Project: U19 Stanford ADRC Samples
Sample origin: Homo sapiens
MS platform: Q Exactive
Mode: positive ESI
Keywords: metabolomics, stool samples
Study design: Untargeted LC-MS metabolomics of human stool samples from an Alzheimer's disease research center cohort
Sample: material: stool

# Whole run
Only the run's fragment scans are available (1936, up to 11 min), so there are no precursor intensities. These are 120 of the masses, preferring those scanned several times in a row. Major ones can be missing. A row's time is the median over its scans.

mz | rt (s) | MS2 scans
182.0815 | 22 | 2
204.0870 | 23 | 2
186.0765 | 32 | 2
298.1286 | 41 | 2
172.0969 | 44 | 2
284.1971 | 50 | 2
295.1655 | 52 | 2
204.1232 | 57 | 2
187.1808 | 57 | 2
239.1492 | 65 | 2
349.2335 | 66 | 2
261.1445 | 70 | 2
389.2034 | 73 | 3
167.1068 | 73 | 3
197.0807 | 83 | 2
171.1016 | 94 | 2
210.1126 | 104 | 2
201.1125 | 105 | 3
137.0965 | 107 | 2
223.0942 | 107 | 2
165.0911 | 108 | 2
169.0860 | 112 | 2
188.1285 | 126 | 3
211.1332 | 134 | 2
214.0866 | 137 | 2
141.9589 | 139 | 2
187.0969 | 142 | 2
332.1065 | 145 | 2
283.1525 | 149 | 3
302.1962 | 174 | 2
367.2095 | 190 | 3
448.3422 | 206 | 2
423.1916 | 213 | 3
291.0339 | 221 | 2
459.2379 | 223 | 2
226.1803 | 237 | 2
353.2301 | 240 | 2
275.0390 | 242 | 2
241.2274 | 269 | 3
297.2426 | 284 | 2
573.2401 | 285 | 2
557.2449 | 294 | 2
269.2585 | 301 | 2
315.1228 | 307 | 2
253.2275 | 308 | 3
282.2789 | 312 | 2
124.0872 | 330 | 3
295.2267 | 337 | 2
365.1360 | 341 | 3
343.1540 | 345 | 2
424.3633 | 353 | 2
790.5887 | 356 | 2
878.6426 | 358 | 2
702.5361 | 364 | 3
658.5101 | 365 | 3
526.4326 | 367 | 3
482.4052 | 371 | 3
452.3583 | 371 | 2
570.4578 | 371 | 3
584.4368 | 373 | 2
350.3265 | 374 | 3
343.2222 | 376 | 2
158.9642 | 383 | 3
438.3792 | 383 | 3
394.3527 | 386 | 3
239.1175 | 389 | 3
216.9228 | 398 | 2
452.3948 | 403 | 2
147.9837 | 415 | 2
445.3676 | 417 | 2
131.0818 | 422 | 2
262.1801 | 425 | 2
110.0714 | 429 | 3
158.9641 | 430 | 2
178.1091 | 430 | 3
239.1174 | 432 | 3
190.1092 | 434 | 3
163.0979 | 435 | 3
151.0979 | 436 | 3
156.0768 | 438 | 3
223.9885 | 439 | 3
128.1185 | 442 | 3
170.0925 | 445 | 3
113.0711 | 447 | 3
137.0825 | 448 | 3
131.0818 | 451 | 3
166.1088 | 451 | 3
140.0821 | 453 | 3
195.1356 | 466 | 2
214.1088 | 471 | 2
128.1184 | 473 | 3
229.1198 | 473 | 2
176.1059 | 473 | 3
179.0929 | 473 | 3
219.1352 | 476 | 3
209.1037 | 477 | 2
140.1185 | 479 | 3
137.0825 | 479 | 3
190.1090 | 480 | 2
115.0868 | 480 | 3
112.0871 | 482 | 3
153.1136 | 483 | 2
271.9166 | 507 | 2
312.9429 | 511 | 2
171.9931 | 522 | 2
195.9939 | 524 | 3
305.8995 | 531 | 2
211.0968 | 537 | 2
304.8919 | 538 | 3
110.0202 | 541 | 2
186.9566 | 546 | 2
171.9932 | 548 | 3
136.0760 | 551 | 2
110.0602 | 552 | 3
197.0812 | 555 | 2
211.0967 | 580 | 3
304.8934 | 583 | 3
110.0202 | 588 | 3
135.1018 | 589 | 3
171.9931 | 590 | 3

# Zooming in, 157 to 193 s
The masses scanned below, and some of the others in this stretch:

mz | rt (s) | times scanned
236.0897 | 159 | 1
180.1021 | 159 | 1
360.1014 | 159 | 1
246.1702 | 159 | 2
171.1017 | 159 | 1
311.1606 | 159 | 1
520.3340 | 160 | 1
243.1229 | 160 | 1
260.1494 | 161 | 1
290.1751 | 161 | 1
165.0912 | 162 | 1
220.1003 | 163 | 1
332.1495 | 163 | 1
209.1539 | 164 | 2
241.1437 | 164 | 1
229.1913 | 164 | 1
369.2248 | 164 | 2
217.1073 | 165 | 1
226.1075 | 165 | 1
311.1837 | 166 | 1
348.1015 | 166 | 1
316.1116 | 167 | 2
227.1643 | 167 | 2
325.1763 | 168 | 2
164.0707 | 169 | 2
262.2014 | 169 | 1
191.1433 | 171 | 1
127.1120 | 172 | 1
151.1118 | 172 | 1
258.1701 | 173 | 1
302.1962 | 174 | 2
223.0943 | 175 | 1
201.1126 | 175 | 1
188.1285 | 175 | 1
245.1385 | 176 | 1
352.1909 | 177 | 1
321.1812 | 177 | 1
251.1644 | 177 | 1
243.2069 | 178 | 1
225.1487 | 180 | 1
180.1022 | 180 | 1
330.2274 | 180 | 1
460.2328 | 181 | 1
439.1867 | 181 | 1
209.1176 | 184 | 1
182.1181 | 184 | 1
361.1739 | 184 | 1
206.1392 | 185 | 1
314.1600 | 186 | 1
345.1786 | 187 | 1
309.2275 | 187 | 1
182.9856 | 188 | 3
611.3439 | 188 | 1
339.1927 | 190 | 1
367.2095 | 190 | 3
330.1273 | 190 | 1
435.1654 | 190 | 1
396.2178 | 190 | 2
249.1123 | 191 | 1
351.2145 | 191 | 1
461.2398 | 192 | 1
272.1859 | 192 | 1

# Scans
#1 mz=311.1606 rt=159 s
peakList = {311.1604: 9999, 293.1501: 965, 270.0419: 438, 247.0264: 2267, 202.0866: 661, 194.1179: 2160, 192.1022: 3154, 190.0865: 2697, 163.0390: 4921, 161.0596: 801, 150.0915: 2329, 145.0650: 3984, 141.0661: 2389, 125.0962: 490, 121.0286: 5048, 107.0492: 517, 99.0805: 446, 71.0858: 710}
C15H23N2O5+ fits the precursor's mass; [M+H]+ of C15H22N2O5. Structure not assigned.
Fragment ions:
311.1604 C15H23N2O5+ precursor
293.1501 C15H21N2O4+ loss of H2O
202.0866 C12H12NO2+
194.1179 C11H16NO2+
192.1022 C11H14NO2+
190.0865 C11H12NO2+
163.0390 C9H7O3+
161.0596 C10H9O2+
150.0915 C9H12NO+
145.0650 C10H9O+
141.0661 C6H9N2O2+
125.0962 C8H13O+
121.0286 C7H5O2+
107.0492 C7H7O+
99.0805 C6H11O+
71.0858 C5H11+

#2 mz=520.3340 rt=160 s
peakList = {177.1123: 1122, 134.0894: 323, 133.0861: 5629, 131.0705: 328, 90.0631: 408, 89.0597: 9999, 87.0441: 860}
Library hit: undecaethylene glycol; C22H46O12; [M+NH4]+; OCCOCCOCCOCCOCCOCCOCCOCCOCCOCCOCCO.
Fragment ions:
177.1123 C8H17O4+ from *CCOCCOCCOCCO
133.0861 C6H13O3+ from *CCOCCOCCO
131.0705 C6H11O3+
89.0597 C4H9O2+ from *CCOCCO
87.0441 C4H7O2+

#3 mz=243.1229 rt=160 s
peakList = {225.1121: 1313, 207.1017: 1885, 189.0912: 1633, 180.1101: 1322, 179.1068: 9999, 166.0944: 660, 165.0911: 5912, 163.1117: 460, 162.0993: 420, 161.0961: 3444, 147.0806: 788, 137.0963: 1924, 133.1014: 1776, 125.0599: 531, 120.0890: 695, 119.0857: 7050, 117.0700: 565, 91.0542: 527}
Ion formula C12H19O5+; adduct and structure open.
Fragment ions:
225.1121 C12H17O4+ loss of H2O
207.1017 C12H15O3+ loss of 2 H2O
189.0912 C12H13O2+ loss of 3 H2O
179.1068 C11H15O2+ loss of CH2O2 + H2O
165.0911 C10H13O2+ loss of C2H6O3
163.1117 C11H15O+ loss of CH4O4
161.0961 C11H13O+
147.0806 C10H11O+
137.0963 C9H13O+
133.1014 C10H13+
125.0599 C7H9O2+
119.0857 C9H11+
117.0700 C9H9+
91.0542 C7H7+

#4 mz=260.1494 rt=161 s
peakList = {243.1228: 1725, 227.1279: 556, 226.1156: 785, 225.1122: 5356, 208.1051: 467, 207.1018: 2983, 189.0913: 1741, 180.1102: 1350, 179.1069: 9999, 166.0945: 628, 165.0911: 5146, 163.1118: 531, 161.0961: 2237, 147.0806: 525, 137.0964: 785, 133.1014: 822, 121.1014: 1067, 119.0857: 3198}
Ion formula C12H22NO5+; adduct and structure open.
Fragment ions:
243.1228 C12H19O5+ loss of NH3
225.1122 C12H17O4+ loss of H2O + NH3
207.1018 C12H15O3+ loss of 2 H2O + NH3
189.0913 C12H13O2+
179.1069 C11H15O2+
165.0911 C10H13O2+
163.1118 C11H15O+
161.0961 C11H13O+
147.0806 C10H11O+
137.0964 C9H13O+
133.1014 C10H13+
121.1014 C9H13+
119.0857 C9H11+

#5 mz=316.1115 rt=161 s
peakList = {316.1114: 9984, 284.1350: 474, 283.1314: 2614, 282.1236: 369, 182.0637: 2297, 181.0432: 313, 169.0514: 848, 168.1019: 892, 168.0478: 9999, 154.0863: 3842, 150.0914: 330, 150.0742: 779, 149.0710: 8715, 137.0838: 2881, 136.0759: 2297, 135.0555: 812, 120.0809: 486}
C16H17N3O2S, [M+H]+: Omeprazole 4-desmethylthioether or an isomer (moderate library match). COc1ccc2[nH]c(SCc3[nH]cc(C)c(=O)c3C)nc2c1.
Fragment ions:
316.1114 C16H18N3O2S+ precursor
283.1314 C16H17N3O2+•
282.1236 C16H16N3O2+ loss of H2S
181.0432 C8H9N2OS+
168.0478 C8H10NOS+
149.0710 C8H9N2O+
137.0838 C8H11NO+•
136.0759 C8H10NO+

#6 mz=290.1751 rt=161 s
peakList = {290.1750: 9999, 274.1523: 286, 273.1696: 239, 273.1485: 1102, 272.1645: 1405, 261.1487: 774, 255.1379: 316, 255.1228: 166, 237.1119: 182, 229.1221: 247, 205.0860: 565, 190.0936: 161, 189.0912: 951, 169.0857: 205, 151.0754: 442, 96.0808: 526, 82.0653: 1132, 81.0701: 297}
C17H23NO3, [M+H]+: COc1cc2c(cc1OC)C(=O)C(CC1CCNCC1)C2 or an isomer (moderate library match).
Fragment ions:
290.1750 C17H24NO3+ precursor
273.1485 C17H21O3+ loss of NH3
272.1645 C17H22NO2+ loss of H2O
261.1487 C16H21O3+ loss of CH3N
255.1379 C17H19O2+ loss of H2O + NH3
229.1221 C15H17O2+ loss of C2H7NO
205.0860 C12H13O3+ loss of C5H11N
189.0912 C12H13O2+
151.0754 C9H11O2+
96.0808 C6H10N+
82.0653 C5H8N+

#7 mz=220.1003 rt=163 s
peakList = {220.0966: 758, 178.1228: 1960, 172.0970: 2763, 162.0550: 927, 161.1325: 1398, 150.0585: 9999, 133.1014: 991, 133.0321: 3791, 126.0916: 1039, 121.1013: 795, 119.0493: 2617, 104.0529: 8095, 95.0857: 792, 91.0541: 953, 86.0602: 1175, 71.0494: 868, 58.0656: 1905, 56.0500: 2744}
Ion C9H18NO3S+, likely [M+H]+ of C9H17NO3S; structure open. Class: Carboxylic acids and derivatives.
Chance of each structure for C9H17NO3S [M+H]+:
Met-C4:0, CCCC(=O)NC(CCSC)C(=O)O (0.10)
other (0.90)
Fragment ions:
172.0970 C8H14NO3+ loss of CH4S
150.0585 C5H12NO2S+ loss of C4H6O
133.0321 C5H9O2S+ loss of C4H9NO
126.0916 C7H12NO+ loss of C2H6O2S
121.1013 C9H13+
119.0493 C8H7O+
104.0529 C4H10NS+
95.0857 C7H11+
91.0541 C7H7+
86.0602 C4H8NO+
71.0494 C4H7O+
58.0656 C3H8N+
56.0500 C3H6N+

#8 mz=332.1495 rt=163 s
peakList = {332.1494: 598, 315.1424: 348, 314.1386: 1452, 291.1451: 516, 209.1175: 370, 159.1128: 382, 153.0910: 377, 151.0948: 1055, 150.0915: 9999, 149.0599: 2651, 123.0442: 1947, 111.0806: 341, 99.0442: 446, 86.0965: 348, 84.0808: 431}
Ion C18H22NO5+, likely [M+H]+ of C18H21NO5; structure open.
Fragment ions:
332.1494 C18H22NO5+ precursor
314.1386 C18H20NO4+ loss of H2O
150.0915 C9H12NO+
149.0599 C9H9O2+
123.0442 C7H7O2+
99.0442 C5H7O2+
84.0808 C5H10N+

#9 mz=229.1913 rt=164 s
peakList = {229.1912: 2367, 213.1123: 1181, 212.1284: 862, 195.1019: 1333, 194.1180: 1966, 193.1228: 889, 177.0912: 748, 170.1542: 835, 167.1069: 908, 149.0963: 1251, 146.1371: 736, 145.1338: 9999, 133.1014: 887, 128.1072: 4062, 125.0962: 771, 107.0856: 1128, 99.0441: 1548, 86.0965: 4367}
Ion C12H25N2O2+, likely [M+H]+ of C12H24N2O2; structure open.
Chance of each structure for C12H24N2O2 [M+H]+:
CCCCC(=O)NCCCCCNC(C)=O (in silico) (0.07)
CC(=O)NCCCCCNC(=O)CC(C)C (in silico) (0.05)
other (0.88)
Fragment ions:
229.1912 C12H25N2O2+ precursor
170.1542 C10H20NO+ loss of C2H5NO
145.1338 C7H17N2O+ loss of C5H8O
133.1014 C10H13+
128.1072 C7H14NO+
125.0962 C8H13O+
107.0856 C8H11+
99.0441 C5H7O2+
86.0965 C5H12N+

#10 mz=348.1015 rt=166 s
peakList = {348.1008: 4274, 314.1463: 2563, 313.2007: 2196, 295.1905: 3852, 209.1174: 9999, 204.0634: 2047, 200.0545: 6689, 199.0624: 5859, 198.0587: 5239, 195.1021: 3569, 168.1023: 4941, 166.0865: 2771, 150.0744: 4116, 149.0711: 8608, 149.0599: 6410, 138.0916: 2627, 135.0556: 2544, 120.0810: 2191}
Ion formula probably C16H18N3O4S+.
Chance of each structure for C16H17N3O4S [M+H]+:
COc1ccc(C=NNS(=O)(=O)c2ccc(NC(C)=O)cc2)cc1 (0.15)
CC(=O)Nc1ccc(S(=O)(=O)NN=Cc2ccc(C)c(O)c2)cc1 (in silico) (0.05)
other (0.80)
Fragment ions:
348.1008 C16H18N3O4S+ precursor
198.0587 C9H12NO2S+
195.1021 C11H15O3+
168.1023 C9H14NO2+
166.0865 C9H12NO2+
149.0711 C8H9N2O+
149.0599 C9H9O2+
138.0916 C8H12NO+
135.0556 C7H7N2O+
120.0810 C8H10N+

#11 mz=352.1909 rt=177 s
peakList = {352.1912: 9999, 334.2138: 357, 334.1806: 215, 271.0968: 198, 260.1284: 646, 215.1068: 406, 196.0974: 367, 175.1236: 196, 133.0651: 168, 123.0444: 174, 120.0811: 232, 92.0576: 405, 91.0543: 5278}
Ion formula C22H26NO3+; adduct and structure open.
Fragment ions:
352.1912 C22H26NO3+ precursor
334.1806 C22H24NO2+ loss of H2O
260.1284 C15H18NO3+ loss of C7H8
215.1068 C14H15O2+
196.0974 C10H14NO3+
120.0811 C8H10N+
91.0543 C7H7+

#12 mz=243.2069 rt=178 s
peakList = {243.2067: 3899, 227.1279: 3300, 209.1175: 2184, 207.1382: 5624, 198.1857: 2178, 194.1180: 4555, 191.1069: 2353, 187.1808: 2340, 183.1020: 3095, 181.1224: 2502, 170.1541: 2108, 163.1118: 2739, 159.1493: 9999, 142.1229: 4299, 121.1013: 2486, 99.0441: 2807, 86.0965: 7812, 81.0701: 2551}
Ion C13H27N2O2+, likely [M+H]+ of C13H26N2O2; structure open.
Fragment ions:
243.2067 C13H27N2O2+ precursor
198.1857 C12H24NO+ loss of CH3NO
187.1808 C10H23N2O+ loss of C3H4O
170.1541 C10H20NO+ loss of C3H7NO
159.1493 C8H19N2O+ loss of C5H8O
142.1229 C8H16NO+
121.1013 C9H13+
99.0441 C5H7O2+
86.0965 C5H12N+
81.0701 C6H9+

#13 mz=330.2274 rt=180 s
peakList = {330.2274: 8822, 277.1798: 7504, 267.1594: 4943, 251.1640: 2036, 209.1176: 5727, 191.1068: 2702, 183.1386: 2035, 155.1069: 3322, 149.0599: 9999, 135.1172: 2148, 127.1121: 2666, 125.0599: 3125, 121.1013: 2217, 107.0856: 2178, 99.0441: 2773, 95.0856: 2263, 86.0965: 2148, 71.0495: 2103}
Ion formula probably C17H32NO5+.
Fragment ions:
330.2274 C17H32NO5+ precursor
277.1798 C17H25O3+ loss of 2 H2O + NH3
267.1594 C15H23O4+
251.1640 C15H23O3+
183.1386 C11H19O2+
155.1069 C9H15O2+
149.0599 C9H9O2+
135.1172 C10H15+
127.1121 C8H15O+
125.0599 C7H9O2+
121.1013 C9H13+
107.0856 C8H11+
99.0441 C5H7O2+
95.0856 C7H11+
71.0495 C4H7O+

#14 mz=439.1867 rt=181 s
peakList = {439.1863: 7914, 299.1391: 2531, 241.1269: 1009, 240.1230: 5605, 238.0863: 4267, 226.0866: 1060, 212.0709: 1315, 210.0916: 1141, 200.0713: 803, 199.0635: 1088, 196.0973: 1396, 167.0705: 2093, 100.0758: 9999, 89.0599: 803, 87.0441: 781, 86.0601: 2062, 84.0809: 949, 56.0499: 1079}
Ion C24H27N2O6+, likely [M+H]+ of C24H26N2O6; structure open.
Fragment ions:
439.1863 C24H27N2O6+ precursor
299.1391 C17H19N2O3+
240.1230 C12H18NO4+
238.0863 C15H12NO2+
226.0866 C14H12NO2+
212.0709 C13H10NO2+
210.0916 C14H12NO+
200.0713 C12H10NO2+
199.0635 C12H9NO2+•
196.0973 C10H14NO3+
167.0705 C9H11O3+
100.0758 C5H10NO+
87.0441 C4H7O2+
86.0601 C4H8NO+
84.0809 C5H10N+
56.0499 C3H6N+

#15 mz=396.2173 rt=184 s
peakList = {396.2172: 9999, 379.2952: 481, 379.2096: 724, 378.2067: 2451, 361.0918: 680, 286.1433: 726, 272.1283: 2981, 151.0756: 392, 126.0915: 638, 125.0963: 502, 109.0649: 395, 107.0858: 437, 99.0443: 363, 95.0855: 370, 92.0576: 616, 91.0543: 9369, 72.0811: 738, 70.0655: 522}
Ion formula C24H30NO4+; adduct and structure open.
Fragment ions:
396.2172 C24H30NO4+ precursor
378.2067 C24H28NO3+ loss of H2O
286.1433 C17H20NO3+
272.1283 C16H18NO3+
151.0756 C9H11O2+
126.0915 C7H12NO+
125.0963 C8H13O+
109.0649 C7H9O+
107.0858 C8H11+
91.0543 C7H7+
72.0811 C4H10N+
70.0655 C4H8N+

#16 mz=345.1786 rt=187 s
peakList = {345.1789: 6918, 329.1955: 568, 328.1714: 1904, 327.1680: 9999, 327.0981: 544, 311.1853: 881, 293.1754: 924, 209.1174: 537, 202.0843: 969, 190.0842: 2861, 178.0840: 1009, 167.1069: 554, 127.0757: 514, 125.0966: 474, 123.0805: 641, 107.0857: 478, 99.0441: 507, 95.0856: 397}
Neutral losses: H2O to 327.1680. By mass alone: 127.0757 C7H11O2+, 123.0805 C8H11O+, 99.0441 C5H7O2+. Candidate ion formulas, none certain: C17H26N2NaO4+, score 0.26. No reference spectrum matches.

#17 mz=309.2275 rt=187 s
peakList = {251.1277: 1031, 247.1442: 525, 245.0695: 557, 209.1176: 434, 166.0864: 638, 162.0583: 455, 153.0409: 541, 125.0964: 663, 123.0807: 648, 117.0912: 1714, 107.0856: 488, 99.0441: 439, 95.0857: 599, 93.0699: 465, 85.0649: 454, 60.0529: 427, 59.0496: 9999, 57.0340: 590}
Ion C15H33O6+, likely [M+H]+ of C15H32O6; structure open. A better scan would help confirm this.
Fragment ions:
125.0964 C8H13O+
123.0807 C8H11O+
117.0912 C6H13O2+
107.0856 C8H11+
99.0441 C5H7O2+
95.0857 C7H11+
93.0699 C7H9+
85.0649 C5H9O+
59.0496 C3H7O+
57.0340 C3H5O+

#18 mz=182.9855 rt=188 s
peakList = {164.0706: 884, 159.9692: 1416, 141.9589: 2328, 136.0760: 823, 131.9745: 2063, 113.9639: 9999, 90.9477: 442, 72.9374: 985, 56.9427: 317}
Reads as inorganic or metal-containing ion.

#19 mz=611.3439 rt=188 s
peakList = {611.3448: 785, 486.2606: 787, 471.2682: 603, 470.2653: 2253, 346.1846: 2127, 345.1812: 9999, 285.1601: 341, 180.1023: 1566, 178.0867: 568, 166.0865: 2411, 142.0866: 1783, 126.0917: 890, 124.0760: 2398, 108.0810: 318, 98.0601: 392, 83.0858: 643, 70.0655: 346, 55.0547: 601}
Ion C33H47N4O7+, likely [M+H]+ of C33H46N4O7; structure open.
Chance of each structure for C33H46N4O7 [M+H]+:
CCC1C(C=C2NC(Cc3[nH]c(CC4NC(=O)C(C(C)O)=C4C)c(C)c3CCC(=O)O)=C(CCC(=O)O)C2C)NC(=O)C1C (0.09)
CCC1C(CC2=NC(Cc3[nH]c(CC4NC(=O)C(CCO)=C4C)c(C)c3CCC(=O)O)C(CCC(=O)O)=C2C)NC(=O)C1C (in silico) (0.07)
CCC1=C(C)C(Cc2[nH]c(Cc3[nH]c(CC4NC(=O)C(C)C4CCO)c(C)c3CCC(=O)O)c(CCC(=O)O)c2C)NC1=O (in silico) (0.04)
other (0.80)
Fragment ions:
611.3448 C33H47N4O7+ precursor
486.2606 C26H36N3O6+
470.2653 C26H36N3O5+
345.1812 C19H25N2O4+
180.1023 C10H14NO2+
178.0867 C10H12NO2+
166.0865 C9H12NO2+
142.0866 C7H12NO2+
126.0917 C7H12NO+
124.0760 C7H10NO+
83.0858 C6H11+
55.0547 C4H7+

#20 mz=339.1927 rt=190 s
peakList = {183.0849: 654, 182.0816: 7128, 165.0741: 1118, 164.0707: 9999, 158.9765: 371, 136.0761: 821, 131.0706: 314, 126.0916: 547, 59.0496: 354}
By mass alone: 136.0761 C8H10NO+, 126.0916 C7H12NO+. Candidate ion formulas, none certain: C17H27N2O5+, score 0.15. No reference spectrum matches.

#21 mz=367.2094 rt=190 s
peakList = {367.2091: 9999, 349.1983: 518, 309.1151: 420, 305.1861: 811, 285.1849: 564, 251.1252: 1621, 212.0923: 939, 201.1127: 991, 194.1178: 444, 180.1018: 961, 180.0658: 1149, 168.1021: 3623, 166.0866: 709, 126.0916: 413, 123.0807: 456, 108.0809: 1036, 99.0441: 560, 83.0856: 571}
Ion formula probably C18H32NaO6+. A better scan would help confirm this.

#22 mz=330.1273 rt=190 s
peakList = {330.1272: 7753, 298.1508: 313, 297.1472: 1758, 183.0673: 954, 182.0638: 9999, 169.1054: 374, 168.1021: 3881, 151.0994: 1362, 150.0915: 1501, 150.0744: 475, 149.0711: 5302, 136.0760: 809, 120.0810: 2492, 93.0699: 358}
[M+H]+, C17H19N3O2S, COc1ccc2nc(SCc3ncc(C)c(OC)c3C)[nH]c2c1, Ufiprazole [level 2].
Fragment ions:
330.1272 C17H20N3O2S+ precursor
297.1472 C17H19N3O2+•
182.0638 C9H12NOS+ from *SCc1ncc(C)c(OC)c1C
168.1021 C9H14NO2+
151.0994 C9H13NO+•
150.0915 C9H12NO+ from *Cc1ncc(C)c(OC)c1C
149.0711 C8H9N2O+ from *c1nc2ccc(OC)cc2[nH]1
136.0760 C8H10NO+ from *c1ncc(C)c(OC)c1C
120.0810 C8H10N+

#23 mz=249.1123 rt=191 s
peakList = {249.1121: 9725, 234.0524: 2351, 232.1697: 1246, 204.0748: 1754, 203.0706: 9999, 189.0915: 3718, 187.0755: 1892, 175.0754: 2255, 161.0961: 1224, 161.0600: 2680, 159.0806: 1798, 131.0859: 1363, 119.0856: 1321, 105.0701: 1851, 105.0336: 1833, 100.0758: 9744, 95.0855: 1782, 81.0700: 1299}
Ion C14H17O4+, likely [M+H]+ of C14H16O4; structure open.
Fragment ions:
249.1121 C14H17O4+ precursor
203.0706 C12H11O3+ loss of C2H6O
189.0915 C12H13O2+ loss of C2H4O2
187.0755 C12H11O2+ loss of C2H6O2
175.0754 C11H11O2+ loss of C3H6O2
161.0961 C11H13O+ loss of C3H4O3
161.0600 C10H9O2+ loss of C4H8O2
159.0806 C11H11O+ loss of C3H6O3
131.0859 C10H11+
119.0856 C9H11+
105.0701 C8H9+
105.0336 C7H5O+
95.0855 C7H11+
81.0700 C6H9+

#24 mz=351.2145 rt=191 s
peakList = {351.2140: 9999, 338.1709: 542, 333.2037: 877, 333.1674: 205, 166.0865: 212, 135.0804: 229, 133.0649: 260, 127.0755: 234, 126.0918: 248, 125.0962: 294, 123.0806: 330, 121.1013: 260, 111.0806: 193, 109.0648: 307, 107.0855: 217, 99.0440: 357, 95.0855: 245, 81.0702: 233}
Neutral losses: H2O to 333.2037. By mass alone: 135.0804 C9H11O+, 127.0755 C7H11O2+, 126.0918 C7H12NO+, 125.0962 C8H13O+, 123.0806 C8H11O+, 121.1013 C9H13+, 111.0806 C7H11O+, 109.0648 C7H9O+, 107.0855 C8H11+, 99.0440 C5H7O2+, 95.0855 C7H11+, 81.0702 C6H9+. No confident formula. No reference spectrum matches.

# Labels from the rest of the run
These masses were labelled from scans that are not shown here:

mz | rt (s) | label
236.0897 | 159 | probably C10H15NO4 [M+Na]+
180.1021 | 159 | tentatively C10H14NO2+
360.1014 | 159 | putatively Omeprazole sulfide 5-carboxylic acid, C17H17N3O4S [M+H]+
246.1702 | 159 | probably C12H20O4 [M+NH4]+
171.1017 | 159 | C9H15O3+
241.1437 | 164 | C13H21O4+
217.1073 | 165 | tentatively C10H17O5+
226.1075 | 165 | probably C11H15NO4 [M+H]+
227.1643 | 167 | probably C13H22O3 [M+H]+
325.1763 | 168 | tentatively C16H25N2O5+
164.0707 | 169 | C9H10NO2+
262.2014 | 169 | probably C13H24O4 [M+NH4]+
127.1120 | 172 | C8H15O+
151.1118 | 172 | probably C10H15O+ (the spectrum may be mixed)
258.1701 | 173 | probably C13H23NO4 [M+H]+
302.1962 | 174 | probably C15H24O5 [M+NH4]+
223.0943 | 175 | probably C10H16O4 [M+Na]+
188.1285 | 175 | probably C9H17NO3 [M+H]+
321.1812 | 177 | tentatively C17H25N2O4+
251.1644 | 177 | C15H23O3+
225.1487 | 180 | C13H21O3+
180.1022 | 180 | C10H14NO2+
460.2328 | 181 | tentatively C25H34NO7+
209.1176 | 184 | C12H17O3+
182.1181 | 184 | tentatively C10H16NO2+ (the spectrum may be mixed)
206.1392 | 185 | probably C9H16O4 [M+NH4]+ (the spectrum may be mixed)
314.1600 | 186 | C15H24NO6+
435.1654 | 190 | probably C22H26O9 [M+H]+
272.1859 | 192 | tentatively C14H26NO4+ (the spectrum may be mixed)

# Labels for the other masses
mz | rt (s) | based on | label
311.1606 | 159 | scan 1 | probably C15H22N2O5 [M+H]+
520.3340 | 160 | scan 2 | putatively undecaethylene glycol, C22H46O12 [M+NH4]+, usually a lab contaminant
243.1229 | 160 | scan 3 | C12H19O5+
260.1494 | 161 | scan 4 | C12H22NO5+
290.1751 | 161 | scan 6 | tentatively COc1cc2c(cc1OC)C(=O)C(CC1CCNCC1)C2 or an isomer, C17H23NO3 [M+H]+
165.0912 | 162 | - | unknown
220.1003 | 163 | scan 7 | probably C9H17NO3S [M+H]+
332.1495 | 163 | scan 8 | probably C18H21NO5 [M+H]+
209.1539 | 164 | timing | probably [M+H-H2O]+ of the molecule that gives 227.1643 (C13H22O3)
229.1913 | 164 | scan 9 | probably C12H24N2O2 [M+H]+
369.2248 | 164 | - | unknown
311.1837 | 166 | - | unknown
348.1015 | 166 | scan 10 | tentatively C16H18N3O4S+
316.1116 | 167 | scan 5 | tentatively Omeprazole 4-desmethylthioether or an isomer, C16H17N3O2S [M+H]+
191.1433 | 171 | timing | probably [M+H-2H2O]+ of the molecule that gives 227.1643 (C13H22O3)
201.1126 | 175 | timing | probably [M+H]+ of the molecule that gives 223.0943 (C10H16O4)
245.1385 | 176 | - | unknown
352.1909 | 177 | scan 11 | C22H26NO3+
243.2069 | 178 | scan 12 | probably C13H26N2O2 [M+H]+
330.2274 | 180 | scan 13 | tentatively C17H32NO5+
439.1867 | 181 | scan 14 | probably C24H26N2O6 [M+H]+
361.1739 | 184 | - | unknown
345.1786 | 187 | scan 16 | unknown
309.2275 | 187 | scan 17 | probably C15H32O6 [M+H]+
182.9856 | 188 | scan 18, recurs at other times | probably an inorganic or metal-containing ion (perhaps background, or a peak's tail)
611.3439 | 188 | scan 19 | probably C33H46N4O7 [M+H]+
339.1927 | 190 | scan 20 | unknown
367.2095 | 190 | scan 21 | tentatively C18H32NaO6+
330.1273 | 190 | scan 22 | putatively Ufiprazole, C17H19N3O2S [M+H]+
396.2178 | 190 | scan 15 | C24H30NO4+
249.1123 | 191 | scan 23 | probably C14H16O4 [M+H]+
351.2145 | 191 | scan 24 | unknown
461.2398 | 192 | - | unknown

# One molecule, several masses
- At 167 s, 3 masses probably come from one molecule, C13H22O3: 227.1643 [M+H]+, 209.1539 [M+H-H2O]+ and 191.1433 [M+H-2H2O]+.
- At 175 s, 2 masses probably come from one molecule, C10H16O4: 223.0943 [M+Na]+ and 201.1126 [M+H]+.